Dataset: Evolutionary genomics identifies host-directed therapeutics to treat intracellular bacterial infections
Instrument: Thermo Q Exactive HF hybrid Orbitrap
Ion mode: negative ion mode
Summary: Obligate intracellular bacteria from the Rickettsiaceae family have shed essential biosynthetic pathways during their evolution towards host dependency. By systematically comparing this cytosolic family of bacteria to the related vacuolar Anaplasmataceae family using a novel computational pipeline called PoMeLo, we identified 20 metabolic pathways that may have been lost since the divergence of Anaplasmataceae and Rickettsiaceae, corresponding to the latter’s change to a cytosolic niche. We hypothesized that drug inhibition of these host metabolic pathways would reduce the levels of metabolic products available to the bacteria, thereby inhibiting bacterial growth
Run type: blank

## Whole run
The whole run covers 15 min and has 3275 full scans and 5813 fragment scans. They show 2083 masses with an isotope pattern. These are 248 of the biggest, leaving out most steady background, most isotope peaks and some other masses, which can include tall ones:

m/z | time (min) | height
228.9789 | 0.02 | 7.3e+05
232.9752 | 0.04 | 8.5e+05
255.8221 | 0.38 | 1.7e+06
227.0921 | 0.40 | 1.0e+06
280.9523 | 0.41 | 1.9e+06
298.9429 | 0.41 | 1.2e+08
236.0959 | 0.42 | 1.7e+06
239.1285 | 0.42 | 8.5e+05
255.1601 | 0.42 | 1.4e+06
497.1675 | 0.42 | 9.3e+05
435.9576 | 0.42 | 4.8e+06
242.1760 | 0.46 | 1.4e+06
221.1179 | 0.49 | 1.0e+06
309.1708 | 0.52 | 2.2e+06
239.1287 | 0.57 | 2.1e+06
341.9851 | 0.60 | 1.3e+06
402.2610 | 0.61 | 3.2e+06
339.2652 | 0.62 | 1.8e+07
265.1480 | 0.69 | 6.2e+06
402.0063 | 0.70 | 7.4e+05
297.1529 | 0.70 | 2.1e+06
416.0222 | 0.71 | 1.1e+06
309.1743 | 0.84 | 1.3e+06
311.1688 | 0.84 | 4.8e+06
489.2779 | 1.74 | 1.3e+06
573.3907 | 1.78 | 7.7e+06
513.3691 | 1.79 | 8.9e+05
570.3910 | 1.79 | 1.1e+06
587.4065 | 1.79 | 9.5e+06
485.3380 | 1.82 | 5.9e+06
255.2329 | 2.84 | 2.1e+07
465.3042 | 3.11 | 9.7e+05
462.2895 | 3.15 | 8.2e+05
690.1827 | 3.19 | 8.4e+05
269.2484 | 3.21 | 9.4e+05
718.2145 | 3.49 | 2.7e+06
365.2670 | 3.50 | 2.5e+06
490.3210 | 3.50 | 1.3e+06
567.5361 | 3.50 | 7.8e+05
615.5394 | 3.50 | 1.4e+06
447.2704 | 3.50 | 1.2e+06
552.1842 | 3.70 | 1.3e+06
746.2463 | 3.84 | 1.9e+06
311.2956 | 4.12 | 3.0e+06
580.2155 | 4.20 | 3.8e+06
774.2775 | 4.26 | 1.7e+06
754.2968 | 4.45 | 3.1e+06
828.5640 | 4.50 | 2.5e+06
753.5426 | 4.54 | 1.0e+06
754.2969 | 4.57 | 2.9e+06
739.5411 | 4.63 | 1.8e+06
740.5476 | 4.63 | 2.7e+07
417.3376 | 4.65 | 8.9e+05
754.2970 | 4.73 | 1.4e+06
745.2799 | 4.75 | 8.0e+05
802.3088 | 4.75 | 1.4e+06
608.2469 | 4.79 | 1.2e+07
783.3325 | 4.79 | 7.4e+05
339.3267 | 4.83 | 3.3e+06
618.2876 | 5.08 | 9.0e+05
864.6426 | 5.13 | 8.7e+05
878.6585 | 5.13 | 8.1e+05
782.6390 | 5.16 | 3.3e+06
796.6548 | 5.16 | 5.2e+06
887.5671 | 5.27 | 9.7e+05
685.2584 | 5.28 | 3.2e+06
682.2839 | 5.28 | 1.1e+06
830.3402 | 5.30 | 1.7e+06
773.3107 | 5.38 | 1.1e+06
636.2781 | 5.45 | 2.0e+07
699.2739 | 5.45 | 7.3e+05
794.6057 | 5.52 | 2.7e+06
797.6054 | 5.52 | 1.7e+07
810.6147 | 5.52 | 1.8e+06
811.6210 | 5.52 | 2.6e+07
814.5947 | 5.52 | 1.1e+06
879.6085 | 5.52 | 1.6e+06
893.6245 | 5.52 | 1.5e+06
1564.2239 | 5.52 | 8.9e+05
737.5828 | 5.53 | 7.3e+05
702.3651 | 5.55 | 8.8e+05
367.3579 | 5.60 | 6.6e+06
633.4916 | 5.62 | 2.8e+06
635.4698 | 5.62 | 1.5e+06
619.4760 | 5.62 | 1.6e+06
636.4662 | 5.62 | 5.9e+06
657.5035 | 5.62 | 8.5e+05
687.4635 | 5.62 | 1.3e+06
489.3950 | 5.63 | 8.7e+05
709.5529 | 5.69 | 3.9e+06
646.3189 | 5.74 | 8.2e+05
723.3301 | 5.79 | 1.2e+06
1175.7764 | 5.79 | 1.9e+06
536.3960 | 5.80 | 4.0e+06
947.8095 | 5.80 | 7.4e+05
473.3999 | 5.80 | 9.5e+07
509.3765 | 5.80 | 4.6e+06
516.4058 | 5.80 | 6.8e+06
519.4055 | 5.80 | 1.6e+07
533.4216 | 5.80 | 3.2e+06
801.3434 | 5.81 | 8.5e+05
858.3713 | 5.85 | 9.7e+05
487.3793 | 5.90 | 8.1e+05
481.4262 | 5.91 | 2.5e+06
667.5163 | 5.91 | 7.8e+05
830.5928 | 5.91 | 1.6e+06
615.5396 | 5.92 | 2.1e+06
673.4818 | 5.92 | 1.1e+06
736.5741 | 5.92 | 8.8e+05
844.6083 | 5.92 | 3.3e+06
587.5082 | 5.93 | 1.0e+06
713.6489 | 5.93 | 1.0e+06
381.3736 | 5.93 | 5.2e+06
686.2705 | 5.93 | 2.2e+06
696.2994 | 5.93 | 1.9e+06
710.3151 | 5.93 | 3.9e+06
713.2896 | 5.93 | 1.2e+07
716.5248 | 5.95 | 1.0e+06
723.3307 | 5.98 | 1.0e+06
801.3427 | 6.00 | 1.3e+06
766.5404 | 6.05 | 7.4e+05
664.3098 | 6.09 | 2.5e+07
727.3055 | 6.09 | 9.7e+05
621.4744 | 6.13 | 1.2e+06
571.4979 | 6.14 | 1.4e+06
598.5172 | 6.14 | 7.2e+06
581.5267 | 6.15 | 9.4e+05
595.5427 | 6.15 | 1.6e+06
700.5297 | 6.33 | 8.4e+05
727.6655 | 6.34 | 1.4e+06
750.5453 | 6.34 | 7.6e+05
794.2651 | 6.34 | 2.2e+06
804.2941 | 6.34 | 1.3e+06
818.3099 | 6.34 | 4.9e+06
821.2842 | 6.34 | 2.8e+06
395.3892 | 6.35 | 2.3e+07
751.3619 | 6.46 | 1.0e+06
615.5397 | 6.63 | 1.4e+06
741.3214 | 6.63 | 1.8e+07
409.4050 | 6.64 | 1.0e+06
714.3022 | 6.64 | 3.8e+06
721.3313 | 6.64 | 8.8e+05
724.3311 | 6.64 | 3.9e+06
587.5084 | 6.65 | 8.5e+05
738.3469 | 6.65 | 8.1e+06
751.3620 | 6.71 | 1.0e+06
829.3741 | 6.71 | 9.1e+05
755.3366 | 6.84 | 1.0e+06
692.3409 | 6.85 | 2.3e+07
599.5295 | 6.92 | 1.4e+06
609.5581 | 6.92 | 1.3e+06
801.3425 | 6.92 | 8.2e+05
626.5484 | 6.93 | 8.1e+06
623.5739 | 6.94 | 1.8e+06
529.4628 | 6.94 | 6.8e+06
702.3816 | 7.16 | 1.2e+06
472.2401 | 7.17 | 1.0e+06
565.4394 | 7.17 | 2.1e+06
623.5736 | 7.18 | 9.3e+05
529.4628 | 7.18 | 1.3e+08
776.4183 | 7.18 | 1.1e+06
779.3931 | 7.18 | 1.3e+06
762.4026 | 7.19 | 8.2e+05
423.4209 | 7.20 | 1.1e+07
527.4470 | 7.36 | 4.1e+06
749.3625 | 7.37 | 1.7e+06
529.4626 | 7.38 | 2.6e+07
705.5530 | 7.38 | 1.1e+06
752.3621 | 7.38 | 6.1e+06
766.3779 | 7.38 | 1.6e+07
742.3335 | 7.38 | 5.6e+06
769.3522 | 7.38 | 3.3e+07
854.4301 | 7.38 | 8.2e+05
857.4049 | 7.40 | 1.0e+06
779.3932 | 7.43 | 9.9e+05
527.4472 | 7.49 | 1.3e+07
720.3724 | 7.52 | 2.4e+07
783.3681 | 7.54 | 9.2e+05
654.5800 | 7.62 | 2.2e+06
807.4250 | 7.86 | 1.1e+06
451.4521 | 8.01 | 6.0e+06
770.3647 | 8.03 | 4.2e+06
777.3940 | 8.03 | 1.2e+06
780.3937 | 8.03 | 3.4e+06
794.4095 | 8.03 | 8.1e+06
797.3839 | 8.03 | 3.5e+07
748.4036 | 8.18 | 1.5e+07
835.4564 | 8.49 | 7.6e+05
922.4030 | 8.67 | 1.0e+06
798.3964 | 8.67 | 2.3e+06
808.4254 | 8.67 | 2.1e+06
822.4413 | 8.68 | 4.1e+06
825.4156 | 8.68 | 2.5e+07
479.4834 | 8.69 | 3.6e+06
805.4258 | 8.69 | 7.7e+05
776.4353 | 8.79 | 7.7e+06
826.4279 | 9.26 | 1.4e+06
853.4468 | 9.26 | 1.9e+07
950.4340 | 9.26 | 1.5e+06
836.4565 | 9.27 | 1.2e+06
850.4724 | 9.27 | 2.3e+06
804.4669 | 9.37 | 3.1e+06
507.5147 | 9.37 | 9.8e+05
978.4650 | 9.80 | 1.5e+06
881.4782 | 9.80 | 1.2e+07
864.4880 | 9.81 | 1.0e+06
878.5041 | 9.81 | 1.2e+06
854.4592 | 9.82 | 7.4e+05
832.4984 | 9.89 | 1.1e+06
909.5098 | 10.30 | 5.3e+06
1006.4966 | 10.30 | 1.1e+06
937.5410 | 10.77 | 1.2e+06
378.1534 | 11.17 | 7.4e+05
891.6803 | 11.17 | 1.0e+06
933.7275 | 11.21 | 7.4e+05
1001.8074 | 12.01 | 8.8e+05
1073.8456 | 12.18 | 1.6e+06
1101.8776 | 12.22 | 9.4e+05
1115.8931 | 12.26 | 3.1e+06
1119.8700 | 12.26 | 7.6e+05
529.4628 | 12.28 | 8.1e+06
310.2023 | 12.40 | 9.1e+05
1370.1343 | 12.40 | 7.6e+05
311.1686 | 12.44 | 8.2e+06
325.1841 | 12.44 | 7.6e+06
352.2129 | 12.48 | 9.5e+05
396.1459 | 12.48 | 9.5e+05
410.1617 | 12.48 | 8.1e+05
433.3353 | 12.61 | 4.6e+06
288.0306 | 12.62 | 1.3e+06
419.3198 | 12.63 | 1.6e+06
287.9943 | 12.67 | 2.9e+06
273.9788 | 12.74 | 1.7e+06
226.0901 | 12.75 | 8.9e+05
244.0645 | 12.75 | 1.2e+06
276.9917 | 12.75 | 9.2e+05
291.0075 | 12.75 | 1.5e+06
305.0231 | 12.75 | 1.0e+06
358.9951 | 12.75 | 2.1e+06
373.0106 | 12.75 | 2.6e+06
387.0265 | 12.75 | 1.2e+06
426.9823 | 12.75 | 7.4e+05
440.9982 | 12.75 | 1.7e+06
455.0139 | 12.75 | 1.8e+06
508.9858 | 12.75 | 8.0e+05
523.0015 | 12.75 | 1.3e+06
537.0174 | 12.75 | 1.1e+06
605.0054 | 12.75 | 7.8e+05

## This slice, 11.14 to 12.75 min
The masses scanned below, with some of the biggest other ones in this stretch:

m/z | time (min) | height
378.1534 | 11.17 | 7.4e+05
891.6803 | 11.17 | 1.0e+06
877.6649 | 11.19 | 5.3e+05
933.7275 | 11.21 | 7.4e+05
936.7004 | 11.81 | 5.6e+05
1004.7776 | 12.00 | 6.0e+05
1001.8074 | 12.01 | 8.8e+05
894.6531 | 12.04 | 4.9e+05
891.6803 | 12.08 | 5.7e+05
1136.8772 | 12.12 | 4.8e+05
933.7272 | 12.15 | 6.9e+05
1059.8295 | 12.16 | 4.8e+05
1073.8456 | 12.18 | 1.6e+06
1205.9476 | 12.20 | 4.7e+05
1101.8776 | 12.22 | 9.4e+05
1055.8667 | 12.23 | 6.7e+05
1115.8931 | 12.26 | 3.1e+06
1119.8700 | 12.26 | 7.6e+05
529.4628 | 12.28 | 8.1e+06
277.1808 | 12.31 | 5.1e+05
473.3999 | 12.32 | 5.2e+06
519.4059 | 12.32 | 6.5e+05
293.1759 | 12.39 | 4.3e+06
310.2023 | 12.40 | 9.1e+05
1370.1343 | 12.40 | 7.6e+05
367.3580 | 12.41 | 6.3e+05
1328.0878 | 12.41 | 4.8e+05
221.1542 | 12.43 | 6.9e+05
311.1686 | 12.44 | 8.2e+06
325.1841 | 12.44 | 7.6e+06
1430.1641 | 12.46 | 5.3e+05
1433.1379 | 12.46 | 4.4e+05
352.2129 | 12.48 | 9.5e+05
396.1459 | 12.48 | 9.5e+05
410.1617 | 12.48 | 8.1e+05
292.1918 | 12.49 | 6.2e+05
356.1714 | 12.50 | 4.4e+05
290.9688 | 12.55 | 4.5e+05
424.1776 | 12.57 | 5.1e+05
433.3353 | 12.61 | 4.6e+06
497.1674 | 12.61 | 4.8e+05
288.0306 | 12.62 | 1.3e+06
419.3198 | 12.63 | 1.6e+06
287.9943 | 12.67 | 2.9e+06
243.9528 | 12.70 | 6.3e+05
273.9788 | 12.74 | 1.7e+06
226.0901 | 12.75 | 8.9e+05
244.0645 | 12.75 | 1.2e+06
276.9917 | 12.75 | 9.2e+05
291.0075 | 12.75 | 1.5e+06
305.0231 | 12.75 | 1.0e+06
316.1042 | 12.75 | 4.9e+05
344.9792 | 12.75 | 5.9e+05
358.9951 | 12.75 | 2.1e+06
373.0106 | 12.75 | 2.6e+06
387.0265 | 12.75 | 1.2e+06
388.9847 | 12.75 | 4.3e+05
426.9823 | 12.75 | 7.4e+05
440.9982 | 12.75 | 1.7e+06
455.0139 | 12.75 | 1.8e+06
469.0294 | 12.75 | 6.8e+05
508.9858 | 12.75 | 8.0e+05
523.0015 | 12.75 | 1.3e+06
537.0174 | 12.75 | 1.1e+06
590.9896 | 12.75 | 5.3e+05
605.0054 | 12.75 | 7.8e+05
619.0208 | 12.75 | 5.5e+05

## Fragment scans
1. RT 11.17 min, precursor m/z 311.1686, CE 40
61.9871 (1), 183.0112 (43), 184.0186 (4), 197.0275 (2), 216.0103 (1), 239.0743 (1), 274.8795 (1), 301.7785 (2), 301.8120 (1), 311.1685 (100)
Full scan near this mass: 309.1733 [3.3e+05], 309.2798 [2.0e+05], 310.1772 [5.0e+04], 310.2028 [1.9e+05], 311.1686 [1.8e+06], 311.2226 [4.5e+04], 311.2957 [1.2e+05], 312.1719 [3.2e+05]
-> Tentative composition C17H27O3S-. The call may need more than this one scan.
Candidates for C17H28O3S [M-H]-, with the chance of each: 4-undecan-3-ylbenzenesulfonic acid, CCCCCCCCC(CC)c1ccc(S(=O)(=O)O)cc1 9% | 4-undecan-6-ylbenzenesulfonic acid, CCCCCC(CCCCC)c1ccc(S(=O)(=O)O)cc1 8% | C11-LAS, CCCCCCC(CCCC)c1ccc(S(=O)(=O)O)cc1 5% | 4-undecan-2-ylbenzenesulfonic acid, CCCCCCCCCC(C)c1ccc(S(=O)(=O)O)cc1 5% | not listed 73%
Fragment ions: 311.1685: precursor | 183.0112: C8H7O3S-

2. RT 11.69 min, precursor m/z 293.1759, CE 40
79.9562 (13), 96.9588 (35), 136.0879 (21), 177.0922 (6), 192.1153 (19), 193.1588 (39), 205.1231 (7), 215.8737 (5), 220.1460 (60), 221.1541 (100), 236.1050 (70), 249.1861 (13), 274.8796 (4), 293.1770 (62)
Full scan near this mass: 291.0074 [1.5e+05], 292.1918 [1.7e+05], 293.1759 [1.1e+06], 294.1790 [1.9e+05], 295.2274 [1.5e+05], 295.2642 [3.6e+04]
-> Precursor loses CO2 to 249.1861.

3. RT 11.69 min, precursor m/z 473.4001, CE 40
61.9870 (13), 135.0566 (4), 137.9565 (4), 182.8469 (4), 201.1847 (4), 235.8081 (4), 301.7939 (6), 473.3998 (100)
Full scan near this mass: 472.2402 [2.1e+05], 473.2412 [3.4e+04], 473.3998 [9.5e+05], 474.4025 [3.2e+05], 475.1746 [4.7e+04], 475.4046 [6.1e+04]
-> Tentative composition C31H53O3-. A better scan would help confirm this.

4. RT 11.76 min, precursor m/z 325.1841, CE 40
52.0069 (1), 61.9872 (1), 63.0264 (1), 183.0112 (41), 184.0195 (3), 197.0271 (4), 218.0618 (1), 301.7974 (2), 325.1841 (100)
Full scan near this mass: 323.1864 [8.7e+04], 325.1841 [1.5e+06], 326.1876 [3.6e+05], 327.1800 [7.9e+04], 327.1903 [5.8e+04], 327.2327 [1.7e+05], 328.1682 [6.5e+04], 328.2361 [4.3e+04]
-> Ion C18H29O3S-, likely [M-H]- of C18H30O3S; structure open. Likely class: Benzene and substituted derivatives. A better scan would help confirm this.
Candidates for C18H30O3S [M-H]-, with the chance of each: 4-dodecan-3-ylbenzenesulfonic acid, CCCCCCCCCC(CC)c1ccc(S(=O)(=O)O)cc1 16% | 4-dodecan-6-ylbenzenesulfonic acid, CCCCCCC(CCCCC)c1ccc(S(=O)(=O)O)cc1 11% | 4-dodecan-2-ylbenzenesulfonic acid, CCCCCCCCCCC(C)c1ccc(S(=O)(=O)O)cc1 6% | Dodecylbenzenesulfonic acid, CCCCCCCCCCCCc1ccc(S(=O)(=O)O)cc1 5% | not listed 62%
Fragment ions: 325.1841: precursor | 197.0271: C9H9O3S- | 183.0112: C8H7O3S-

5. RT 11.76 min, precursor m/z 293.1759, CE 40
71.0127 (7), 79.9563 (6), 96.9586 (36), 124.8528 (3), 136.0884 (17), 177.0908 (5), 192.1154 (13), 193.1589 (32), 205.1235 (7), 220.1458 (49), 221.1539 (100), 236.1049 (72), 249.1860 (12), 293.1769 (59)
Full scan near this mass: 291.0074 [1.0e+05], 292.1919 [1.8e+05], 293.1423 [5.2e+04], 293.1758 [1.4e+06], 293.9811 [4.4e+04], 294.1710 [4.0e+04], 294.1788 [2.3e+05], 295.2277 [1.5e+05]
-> Precursor loses CO2 to 249.1860.

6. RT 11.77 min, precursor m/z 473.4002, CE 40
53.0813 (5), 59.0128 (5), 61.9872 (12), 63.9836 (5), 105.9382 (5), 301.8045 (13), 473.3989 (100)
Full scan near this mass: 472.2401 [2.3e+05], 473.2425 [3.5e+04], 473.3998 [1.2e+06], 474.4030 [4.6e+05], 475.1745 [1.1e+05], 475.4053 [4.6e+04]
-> Tentative composition C31H53O3-. A better scan would help confirm this.

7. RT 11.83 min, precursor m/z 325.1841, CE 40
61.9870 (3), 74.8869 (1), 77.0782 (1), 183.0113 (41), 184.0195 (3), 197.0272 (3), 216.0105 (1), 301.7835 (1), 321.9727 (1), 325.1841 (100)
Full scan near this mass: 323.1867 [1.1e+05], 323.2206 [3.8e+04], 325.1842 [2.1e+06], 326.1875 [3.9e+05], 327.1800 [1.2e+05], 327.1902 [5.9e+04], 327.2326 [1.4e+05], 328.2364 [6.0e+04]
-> Tentatively 4-dodecan-6-ylbenzenesulfonic acid, CCCCCCC(CCCCC)c1ccc(S(=O)(=O)O)cc1 or a related isomer (C18H30O3S, [M-H]-). Likely class: Benzene and substituted derivatives.
Fragment ions: 325.1841: precursor | 197.0272: C9H9O3S- | 183.0113: C8H7O3S-

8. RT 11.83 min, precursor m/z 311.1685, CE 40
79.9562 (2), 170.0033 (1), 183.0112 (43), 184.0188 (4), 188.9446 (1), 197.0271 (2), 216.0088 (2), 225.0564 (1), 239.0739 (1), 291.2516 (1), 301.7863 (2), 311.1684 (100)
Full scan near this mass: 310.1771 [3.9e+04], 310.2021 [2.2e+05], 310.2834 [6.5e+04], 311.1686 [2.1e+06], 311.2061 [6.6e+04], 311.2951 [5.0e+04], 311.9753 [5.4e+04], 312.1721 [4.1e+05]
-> Tentative composition C17H27O3S-. The call may need more than this one scan.
Candidates for C17H28O3S [M-H]-, with the chance of each: 4-undecan-3-ylbenzenesulfonic acid, CCCCCCCCC(CC)c1ccc(S(=O)(=O)O)cc1 9% | 4-undecan-6-ylbenzenesulfonic acid, CCCCCC(CCCCC)c1ccc(S(=O)(=O)O)cc1 8% | C11-LAS, CCCCCCC(CCCC)c1ccc(S(=O)(=O)O)cc1 5% | 4-undecan-2-ylbenzenesulfonic acid, CCCCCCCCCC(C)c1ccc(S(=O)(=O)O)cc1 5% | not listed 73%
Fragment ions: 311.1684: precursor | 197.0271: C9H9O3S- | 183.0112: C8H7O3S-

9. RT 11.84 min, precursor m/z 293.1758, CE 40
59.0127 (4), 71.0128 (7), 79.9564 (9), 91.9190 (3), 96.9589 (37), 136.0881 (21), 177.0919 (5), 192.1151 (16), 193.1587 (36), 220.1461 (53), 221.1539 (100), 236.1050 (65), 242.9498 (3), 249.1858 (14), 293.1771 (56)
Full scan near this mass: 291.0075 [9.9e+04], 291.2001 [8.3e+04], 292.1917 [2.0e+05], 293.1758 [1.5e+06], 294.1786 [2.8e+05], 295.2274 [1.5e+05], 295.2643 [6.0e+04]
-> Precursor loses CO2 to 249.1858.

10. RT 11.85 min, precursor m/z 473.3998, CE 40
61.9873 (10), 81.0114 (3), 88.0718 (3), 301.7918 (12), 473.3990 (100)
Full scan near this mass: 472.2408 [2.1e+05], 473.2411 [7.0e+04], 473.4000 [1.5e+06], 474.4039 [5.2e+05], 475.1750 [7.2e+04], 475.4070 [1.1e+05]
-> Tentative composition C31H53O3-.

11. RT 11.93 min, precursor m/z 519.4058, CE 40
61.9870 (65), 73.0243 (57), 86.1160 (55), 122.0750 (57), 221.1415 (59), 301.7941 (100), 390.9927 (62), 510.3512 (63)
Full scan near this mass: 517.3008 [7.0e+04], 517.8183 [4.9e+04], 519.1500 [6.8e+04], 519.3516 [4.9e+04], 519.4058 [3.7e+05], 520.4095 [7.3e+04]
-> Tentative composition C32H55O5-. A better scan would help confirm this. Much of the strong signal is not assigned to this ion.

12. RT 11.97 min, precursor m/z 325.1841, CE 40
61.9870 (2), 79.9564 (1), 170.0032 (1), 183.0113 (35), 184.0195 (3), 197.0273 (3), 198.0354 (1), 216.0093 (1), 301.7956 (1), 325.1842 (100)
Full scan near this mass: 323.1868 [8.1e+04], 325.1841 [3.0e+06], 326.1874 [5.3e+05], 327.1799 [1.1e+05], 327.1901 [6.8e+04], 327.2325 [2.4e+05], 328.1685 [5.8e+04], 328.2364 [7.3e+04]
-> Tentatively 4-dodecan-6-ylbenzenesulfonic acid, CCCCCCC(CCCCC)c1ccc(S(=O)(=O)O)cc1 or a related isomer (C18H30O3S, [M-H]-). Likely class: Benzene and substituted derivatives.
Fragment ions: 325.1842: precursor | 197.0273: C9H9O3S- | 183.0113: C8H7O3S-

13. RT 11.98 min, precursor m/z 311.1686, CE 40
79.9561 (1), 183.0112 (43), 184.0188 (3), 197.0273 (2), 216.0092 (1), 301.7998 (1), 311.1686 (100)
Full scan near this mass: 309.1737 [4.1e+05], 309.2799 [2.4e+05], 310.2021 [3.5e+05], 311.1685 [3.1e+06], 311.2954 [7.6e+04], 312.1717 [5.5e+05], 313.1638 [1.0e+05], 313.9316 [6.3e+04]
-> Tentative composition C17H27O3S-. The call may need more than this one scan.
Candidates for C17H28O3S [M-H]-, with the chance of each: 4-undecan-3-ylbenzenesulfonic acid, CCCCCCCCC(CC)c1ccc(S(=O)(=O)O)cc1 9% | 4-undecan-6-ylbenzenesulfonic acid, CCCCCC(CCCCC)c1ccc(S(=O)(=O)O)cc1 8% | C11-LAS, CCCCCCC(CCCC)c1ccc(S(=O)(=O)O)cc1 5% | 4-undecan-2-ylbenzenesulfonic acid, CCCCCCCCCC(C)c1ccc(S(=O)(=O)O)cc1 5% | not listed 73%
Fragment ions: 311.1686: precursor | 183.0112: C8H7O3S-

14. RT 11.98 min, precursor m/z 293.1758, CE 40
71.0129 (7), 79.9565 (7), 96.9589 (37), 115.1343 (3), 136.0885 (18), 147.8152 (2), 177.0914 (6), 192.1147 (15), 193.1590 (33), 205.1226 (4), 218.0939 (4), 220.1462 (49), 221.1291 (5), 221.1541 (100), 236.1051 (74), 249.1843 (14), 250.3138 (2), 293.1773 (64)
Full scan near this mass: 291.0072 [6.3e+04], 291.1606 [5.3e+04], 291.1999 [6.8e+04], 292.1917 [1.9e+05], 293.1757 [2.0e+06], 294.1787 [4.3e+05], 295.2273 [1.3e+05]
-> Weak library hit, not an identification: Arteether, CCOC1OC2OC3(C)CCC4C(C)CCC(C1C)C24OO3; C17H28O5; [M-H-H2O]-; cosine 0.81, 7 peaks. Candidate ion formulas, none certain: C17H25O4- 0.65. If C17H25O4-: fragment formulas: 221.1541 C14H21O2-, 193.1590 C13H21O-, 177.0914 C11H13O2-, 71.0129 C3H3O2-.

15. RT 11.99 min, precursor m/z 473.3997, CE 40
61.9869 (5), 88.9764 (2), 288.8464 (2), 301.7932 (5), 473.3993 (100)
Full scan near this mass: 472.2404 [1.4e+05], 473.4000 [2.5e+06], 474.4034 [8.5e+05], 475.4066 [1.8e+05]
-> Tentative composition C31H53O3-.

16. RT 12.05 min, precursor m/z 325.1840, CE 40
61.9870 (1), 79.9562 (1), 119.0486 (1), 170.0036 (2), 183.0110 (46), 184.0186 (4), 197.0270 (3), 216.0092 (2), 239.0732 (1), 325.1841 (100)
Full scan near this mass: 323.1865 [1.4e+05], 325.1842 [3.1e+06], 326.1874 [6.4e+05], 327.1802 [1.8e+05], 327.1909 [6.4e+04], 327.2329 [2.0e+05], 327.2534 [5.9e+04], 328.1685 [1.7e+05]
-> Composition C18H29O3S-; not identified further. A better scan would help confirm this.

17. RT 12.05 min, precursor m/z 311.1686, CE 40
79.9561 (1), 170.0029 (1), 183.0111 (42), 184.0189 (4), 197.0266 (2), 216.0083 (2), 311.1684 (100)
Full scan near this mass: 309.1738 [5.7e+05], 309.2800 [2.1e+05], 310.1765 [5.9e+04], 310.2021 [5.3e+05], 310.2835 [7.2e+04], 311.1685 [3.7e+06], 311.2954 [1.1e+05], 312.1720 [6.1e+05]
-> Tentative composition C17H27O3S-. The call may need more than this one scan.

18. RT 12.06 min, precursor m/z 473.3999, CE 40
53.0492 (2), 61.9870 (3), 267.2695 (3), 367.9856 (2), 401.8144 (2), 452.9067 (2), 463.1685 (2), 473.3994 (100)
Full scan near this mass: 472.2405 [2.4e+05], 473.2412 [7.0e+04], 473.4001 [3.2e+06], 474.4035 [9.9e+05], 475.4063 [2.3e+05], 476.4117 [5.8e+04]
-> Tentative composition C31H53O3-.

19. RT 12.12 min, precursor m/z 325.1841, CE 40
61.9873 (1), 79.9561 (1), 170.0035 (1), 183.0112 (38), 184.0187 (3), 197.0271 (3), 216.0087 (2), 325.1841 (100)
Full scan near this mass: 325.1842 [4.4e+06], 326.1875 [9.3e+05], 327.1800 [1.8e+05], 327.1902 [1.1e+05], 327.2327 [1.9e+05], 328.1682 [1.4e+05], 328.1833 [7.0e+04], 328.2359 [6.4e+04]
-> Ion C18H29O3S-, likely [M-H]- of C18H30O3S; structure open. Likely class: Benzene and substituted derivatives. A better scan would help confirm this.
Candidates for C18H30O3S [M-H]-, with the chance of each: 4-dodecan-3-ylbenzenesulfonic acid, CCCCCCCCCC(CC)c1ccc(S(=O)(=O)O)cc1 16% | 4-dodecan-6-ylbenzenesulfonic acid, CCCCCCC(CCCCC)c1ccc(S(=O)(=O)O)cc1 11% | 4-dodecan-2-ylbenzenesulfonic acid, CCCCCCCCCCC(C)c1ccc(S(=O)(=O)O)cc1 6% | Dodecylbenzenesulfonic acid, CCCCCCCCCCCCc1ccc(S(=O)(=O)O)cc1 5% | not listed 62%
Fragment ions: 325.1841: precursor | 197.0271: C9H9O3S- | 183.0112: C8H7O3S-

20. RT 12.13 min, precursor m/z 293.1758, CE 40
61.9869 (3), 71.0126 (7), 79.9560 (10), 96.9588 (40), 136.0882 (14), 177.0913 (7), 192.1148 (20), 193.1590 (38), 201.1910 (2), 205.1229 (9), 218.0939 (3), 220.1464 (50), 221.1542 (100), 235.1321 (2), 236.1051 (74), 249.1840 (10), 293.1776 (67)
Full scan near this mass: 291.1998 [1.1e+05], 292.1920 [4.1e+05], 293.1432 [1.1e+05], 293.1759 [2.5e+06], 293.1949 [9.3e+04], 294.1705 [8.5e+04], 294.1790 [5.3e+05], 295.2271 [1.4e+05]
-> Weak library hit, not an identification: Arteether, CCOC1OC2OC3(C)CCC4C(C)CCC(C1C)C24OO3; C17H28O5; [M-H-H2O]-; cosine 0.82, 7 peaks. Candidate ion formulas, none certain: C17H25O4- 0.86. If C17H25O4-: fragment formulas: 221.1542 C14H21O2-, 205.1229 C13H17O2-, 193.1590 C13H21O-, 177.0913 C11H13O2-.

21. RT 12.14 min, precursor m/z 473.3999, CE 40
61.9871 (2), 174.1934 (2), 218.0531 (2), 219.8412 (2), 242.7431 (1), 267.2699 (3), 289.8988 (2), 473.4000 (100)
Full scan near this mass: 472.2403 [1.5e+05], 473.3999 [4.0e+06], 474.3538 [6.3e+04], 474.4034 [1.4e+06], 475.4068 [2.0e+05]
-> Tentative composition C31H53O3-.

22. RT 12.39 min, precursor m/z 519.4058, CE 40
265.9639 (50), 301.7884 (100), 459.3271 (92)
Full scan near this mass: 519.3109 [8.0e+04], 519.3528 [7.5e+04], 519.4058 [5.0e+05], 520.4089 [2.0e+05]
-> Composition C32H55O5-; not identified further. A better scan would help confirm this. Much of the strong signal is not assigned to this ion.

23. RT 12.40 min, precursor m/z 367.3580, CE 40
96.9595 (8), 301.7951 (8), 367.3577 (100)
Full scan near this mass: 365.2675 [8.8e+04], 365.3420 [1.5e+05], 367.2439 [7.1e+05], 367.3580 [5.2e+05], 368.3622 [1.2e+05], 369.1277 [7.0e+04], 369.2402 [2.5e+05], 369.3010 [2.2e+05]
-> Tentative composition C24H47O2-. A better scan would help confirm this. The spectrum may be mixed.

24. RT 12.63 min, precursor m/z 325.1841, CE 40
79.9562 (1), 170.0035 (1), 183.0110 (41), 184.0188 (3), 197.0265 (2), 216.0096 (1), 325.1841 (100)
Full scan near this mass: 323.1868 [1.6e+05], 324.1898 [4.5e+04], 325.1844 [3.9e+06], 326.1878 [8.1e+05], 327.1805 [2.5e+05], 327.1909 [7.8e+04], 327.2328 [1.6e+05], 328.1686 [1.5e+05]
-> Composition C18H29O3S-; not identified further. A better scan would help confirm this.

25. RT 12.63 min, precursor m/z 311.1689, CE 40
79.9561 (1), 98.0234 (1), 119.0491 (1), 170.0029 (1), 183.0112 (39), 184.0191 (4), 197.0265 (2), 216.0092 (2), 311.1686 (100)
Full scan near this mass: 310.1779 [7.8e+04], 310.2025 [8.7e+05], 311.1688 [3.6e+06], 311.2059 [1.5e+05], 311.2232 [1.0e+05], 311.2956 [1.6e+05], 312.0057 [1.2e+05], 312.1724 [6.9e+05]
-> Tentatively C11-LAS, CCCCCCC(CCCC)c1ccc(S(=O)(=O)O)cc1 or a related isomer (C17H28O3S, [M-H]-). A better scan would help confirm this.
Candidates for C17H28O3S [M-H]-, with the chance of each: C11-LAS, CCCCCCC(CCCC)c1ccc(S(=O)(=O)O)cc1 17% | 4-undecan-3-ylbenzenesulfonic acid, CCCCCCCCC(CC)c1ccc(S(=O)(=O)O)cc1 9% | 4-undecylbenzenesulfonic acid, CCCCCCCCCCCc1ccc(S(=O)(=O)O)cc1 4% | not listed 70%
Fragment ions: 311.1686: precursor | 183.0112: C8H7O3S-

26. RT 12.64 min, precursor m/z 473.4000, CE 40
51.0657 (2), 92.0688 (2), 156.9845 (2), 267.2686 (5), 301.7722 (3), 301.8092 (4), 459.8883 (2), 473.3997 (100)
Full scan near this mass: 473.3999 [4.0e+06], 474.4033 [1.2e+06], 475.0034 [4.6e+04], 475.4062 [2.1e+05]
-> Composition C31H53O3-; not identified further.

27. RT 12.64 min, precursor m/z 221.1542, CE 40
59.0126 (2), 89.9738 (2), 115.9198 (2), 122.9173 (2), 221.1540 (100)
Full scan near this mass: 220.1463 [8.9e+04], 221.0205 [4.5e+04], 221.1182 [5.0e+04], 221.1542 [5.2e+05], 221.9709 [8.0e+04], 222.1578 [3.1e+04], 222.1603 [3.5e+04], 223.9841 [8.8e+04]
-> Tentative composition C14H21O2-. A better scan would help confirm this.

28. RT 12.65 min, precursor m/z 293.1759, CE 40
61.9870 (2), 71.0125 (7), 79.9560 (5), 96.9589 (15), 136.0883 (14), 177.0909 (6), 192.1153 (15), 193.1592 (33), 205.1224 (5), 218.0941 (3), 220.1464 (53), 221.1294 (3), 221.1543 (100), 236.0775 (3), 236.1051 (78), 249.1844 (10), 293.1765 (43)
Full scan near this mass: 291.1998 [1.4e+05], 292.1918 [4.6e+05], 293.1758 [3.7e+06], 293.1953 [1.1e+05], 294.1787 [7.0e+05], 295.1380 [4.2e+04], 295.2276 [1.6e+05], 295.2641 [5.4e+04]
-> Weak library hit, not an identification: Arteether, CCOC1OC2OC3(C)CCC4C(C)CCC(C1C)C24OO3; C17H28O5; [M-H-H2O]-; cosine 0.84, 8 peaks. Candidate ion formulas, none certain: C17H25O4- 0.89. If C17H25O4-: assigned product ions: 221.1543 C14H21O2-, 193.1592 C13H21O-.

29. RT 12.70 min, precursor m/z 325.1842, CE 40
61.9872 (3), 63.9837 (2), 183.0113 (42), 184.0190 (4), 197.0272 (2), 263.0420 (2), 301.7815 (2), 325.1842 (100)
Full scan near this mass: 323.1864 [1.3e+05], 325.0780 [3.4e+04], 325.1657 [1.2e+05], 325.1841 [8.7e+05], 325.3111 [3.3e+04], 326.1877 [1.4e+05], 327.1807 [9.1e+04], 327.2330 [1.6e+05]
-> Ion C18H29O3S-, likely [M-H]- of C18H30O3S; structure open. Likely class: Benzene and substituted derivatives. A better scan would help confirm this.
Candidates for C18H30O3S [M-H]-, with the chance of each: 4-dodecan-3-ylbenzenesulfonic acid, CCCCCCCCCC(CC)c1ccc(S(=O)(=O)O)cc1 16% | 4-dodecan-6-ylbenzenesulfonic acid, CCCCCCC(CCCCC)c1ccc(S(=O)(=O)O)cc1 11% | 4-dodecan-2-ylbenzenesulfonic acid, CCCCCCCCCCC(C)c1ccc(S(=O)(=O)O)cc1 6% | Dodecylbenzenesulfonic acid, CCCCCCCCCCCCc1ccc(S(=O)(=O)O)cc1 5% | not listed 62%
Fragment ions: 325.1842: precursor | 197.0272: C9H9O3S- | 184.0190: C8H8O3S-• | 183.0113: C8H7O3S-

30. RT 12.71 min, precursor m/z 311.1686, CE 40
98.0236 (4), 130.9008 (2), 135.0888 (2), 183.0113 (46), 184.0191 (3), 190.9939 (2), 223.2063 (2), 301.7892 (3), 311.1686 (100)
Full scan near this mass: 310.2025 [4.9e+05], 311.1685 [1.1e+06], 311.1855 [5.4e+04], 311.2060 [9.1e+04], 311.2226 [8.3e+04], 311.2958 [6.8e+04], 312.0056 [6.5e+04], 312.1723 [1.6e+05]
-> Tentatively C11-LAS, CCCCCCC(CCCC)c1ccc(S(=O)(=O)O)cc1 or a related isomer (C17H28O3S, [M-H]-). A better scan would help confirm this.
Candidates for C17H28O3S [M-H]-, with the chance of each: C11-LAS, CCCCCCC(CCCC)c1ccc(S(=O)(=O)O)cc1 17% | 4-undecan-3-ylbenzenesulfonic acid, CCCCCCCCC(CC)c1ccc(S(=O)(=O)O)cc1 9% | 4-undecylbenzenesulfonic acid, CCCCCCCCCCCc1ccc(S(=O)(=O)O)cc1 4% | not listed 70%
Fragment ions: 311.1686: precursor | 223.2063: C15H27O- | 183.0113: C8H7O3S-

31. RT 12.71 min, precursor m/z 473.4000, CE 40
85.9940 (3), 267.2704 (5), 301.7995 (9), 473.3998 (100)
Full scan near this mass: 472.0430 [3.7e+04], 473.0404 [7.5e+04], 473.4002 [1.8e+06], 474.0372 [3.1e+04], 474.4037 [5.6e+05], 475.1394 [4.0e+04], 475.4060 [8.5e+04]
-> Tentative composition C31H53O3-.

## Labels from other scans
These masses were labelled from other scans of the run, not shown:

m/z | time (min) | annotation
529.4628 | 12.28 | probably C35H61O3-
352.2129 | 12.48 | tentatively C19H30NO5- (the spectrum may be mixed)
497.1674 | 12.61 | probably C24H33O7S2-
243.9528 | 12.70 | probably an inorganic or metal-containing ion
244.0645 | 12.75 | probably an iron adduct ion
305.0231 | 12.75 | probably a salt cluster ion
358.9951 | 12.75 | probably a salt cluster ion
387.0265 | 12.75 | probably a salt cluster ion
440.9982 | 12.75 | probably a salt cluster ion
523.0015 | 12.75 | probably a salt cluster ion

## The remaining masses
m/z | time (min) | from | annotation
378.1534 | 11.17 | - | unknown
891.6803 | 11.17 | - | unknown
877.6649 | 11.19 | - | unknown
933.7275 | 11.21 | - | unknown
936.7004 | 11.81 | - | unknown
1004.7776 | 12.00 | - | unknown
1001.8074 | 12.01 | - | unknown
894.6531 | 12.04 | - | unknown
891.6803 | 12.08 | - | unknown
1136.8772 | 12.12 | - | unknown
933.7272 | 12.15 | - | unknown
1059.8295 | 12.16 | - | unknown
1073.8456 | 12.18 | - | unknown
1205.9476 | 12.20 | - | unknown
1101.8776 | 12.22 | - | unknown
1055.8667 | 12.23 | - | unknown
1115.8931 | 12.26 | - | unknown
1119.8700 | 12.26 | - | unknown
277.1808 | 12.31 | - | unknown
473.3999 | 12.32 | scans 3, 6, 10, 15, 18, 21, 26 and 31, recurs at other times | tentatively C31H53O3- (perhaps background, or a peak's tail)
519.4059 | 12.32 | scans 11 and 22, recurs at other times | tentatively C32H55O5- (the spectrum may be mixed) (perhaps background, or a peak's tail)
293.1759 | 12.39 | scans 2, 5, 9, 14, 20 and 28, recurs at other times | unknown (perhaps background, or a peak's tail)
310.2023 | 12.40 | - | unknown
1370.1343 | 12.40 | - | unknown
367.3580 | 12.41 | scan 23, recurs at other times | tentatively C24H47O2- (the spectrum may be mixed) (perhaps background, or a peak's tail)
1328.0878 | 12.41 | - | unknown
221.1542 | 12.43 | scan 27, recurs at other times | tentatively C14H21O2- (perhaps background, or a peak's tail)
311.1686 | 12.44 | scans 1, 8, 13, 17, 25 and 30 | tentatively C11-LAS or an isomer, C17H28O3S [M-H]-, usually a lab contaminant
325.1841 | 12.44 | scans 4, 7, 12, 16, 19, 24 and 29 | tentatively 4-dodecan-6-ylbenzenesulfonic acid or an isomer, C18H30O3S [M-H]-, usually a lab contaminant
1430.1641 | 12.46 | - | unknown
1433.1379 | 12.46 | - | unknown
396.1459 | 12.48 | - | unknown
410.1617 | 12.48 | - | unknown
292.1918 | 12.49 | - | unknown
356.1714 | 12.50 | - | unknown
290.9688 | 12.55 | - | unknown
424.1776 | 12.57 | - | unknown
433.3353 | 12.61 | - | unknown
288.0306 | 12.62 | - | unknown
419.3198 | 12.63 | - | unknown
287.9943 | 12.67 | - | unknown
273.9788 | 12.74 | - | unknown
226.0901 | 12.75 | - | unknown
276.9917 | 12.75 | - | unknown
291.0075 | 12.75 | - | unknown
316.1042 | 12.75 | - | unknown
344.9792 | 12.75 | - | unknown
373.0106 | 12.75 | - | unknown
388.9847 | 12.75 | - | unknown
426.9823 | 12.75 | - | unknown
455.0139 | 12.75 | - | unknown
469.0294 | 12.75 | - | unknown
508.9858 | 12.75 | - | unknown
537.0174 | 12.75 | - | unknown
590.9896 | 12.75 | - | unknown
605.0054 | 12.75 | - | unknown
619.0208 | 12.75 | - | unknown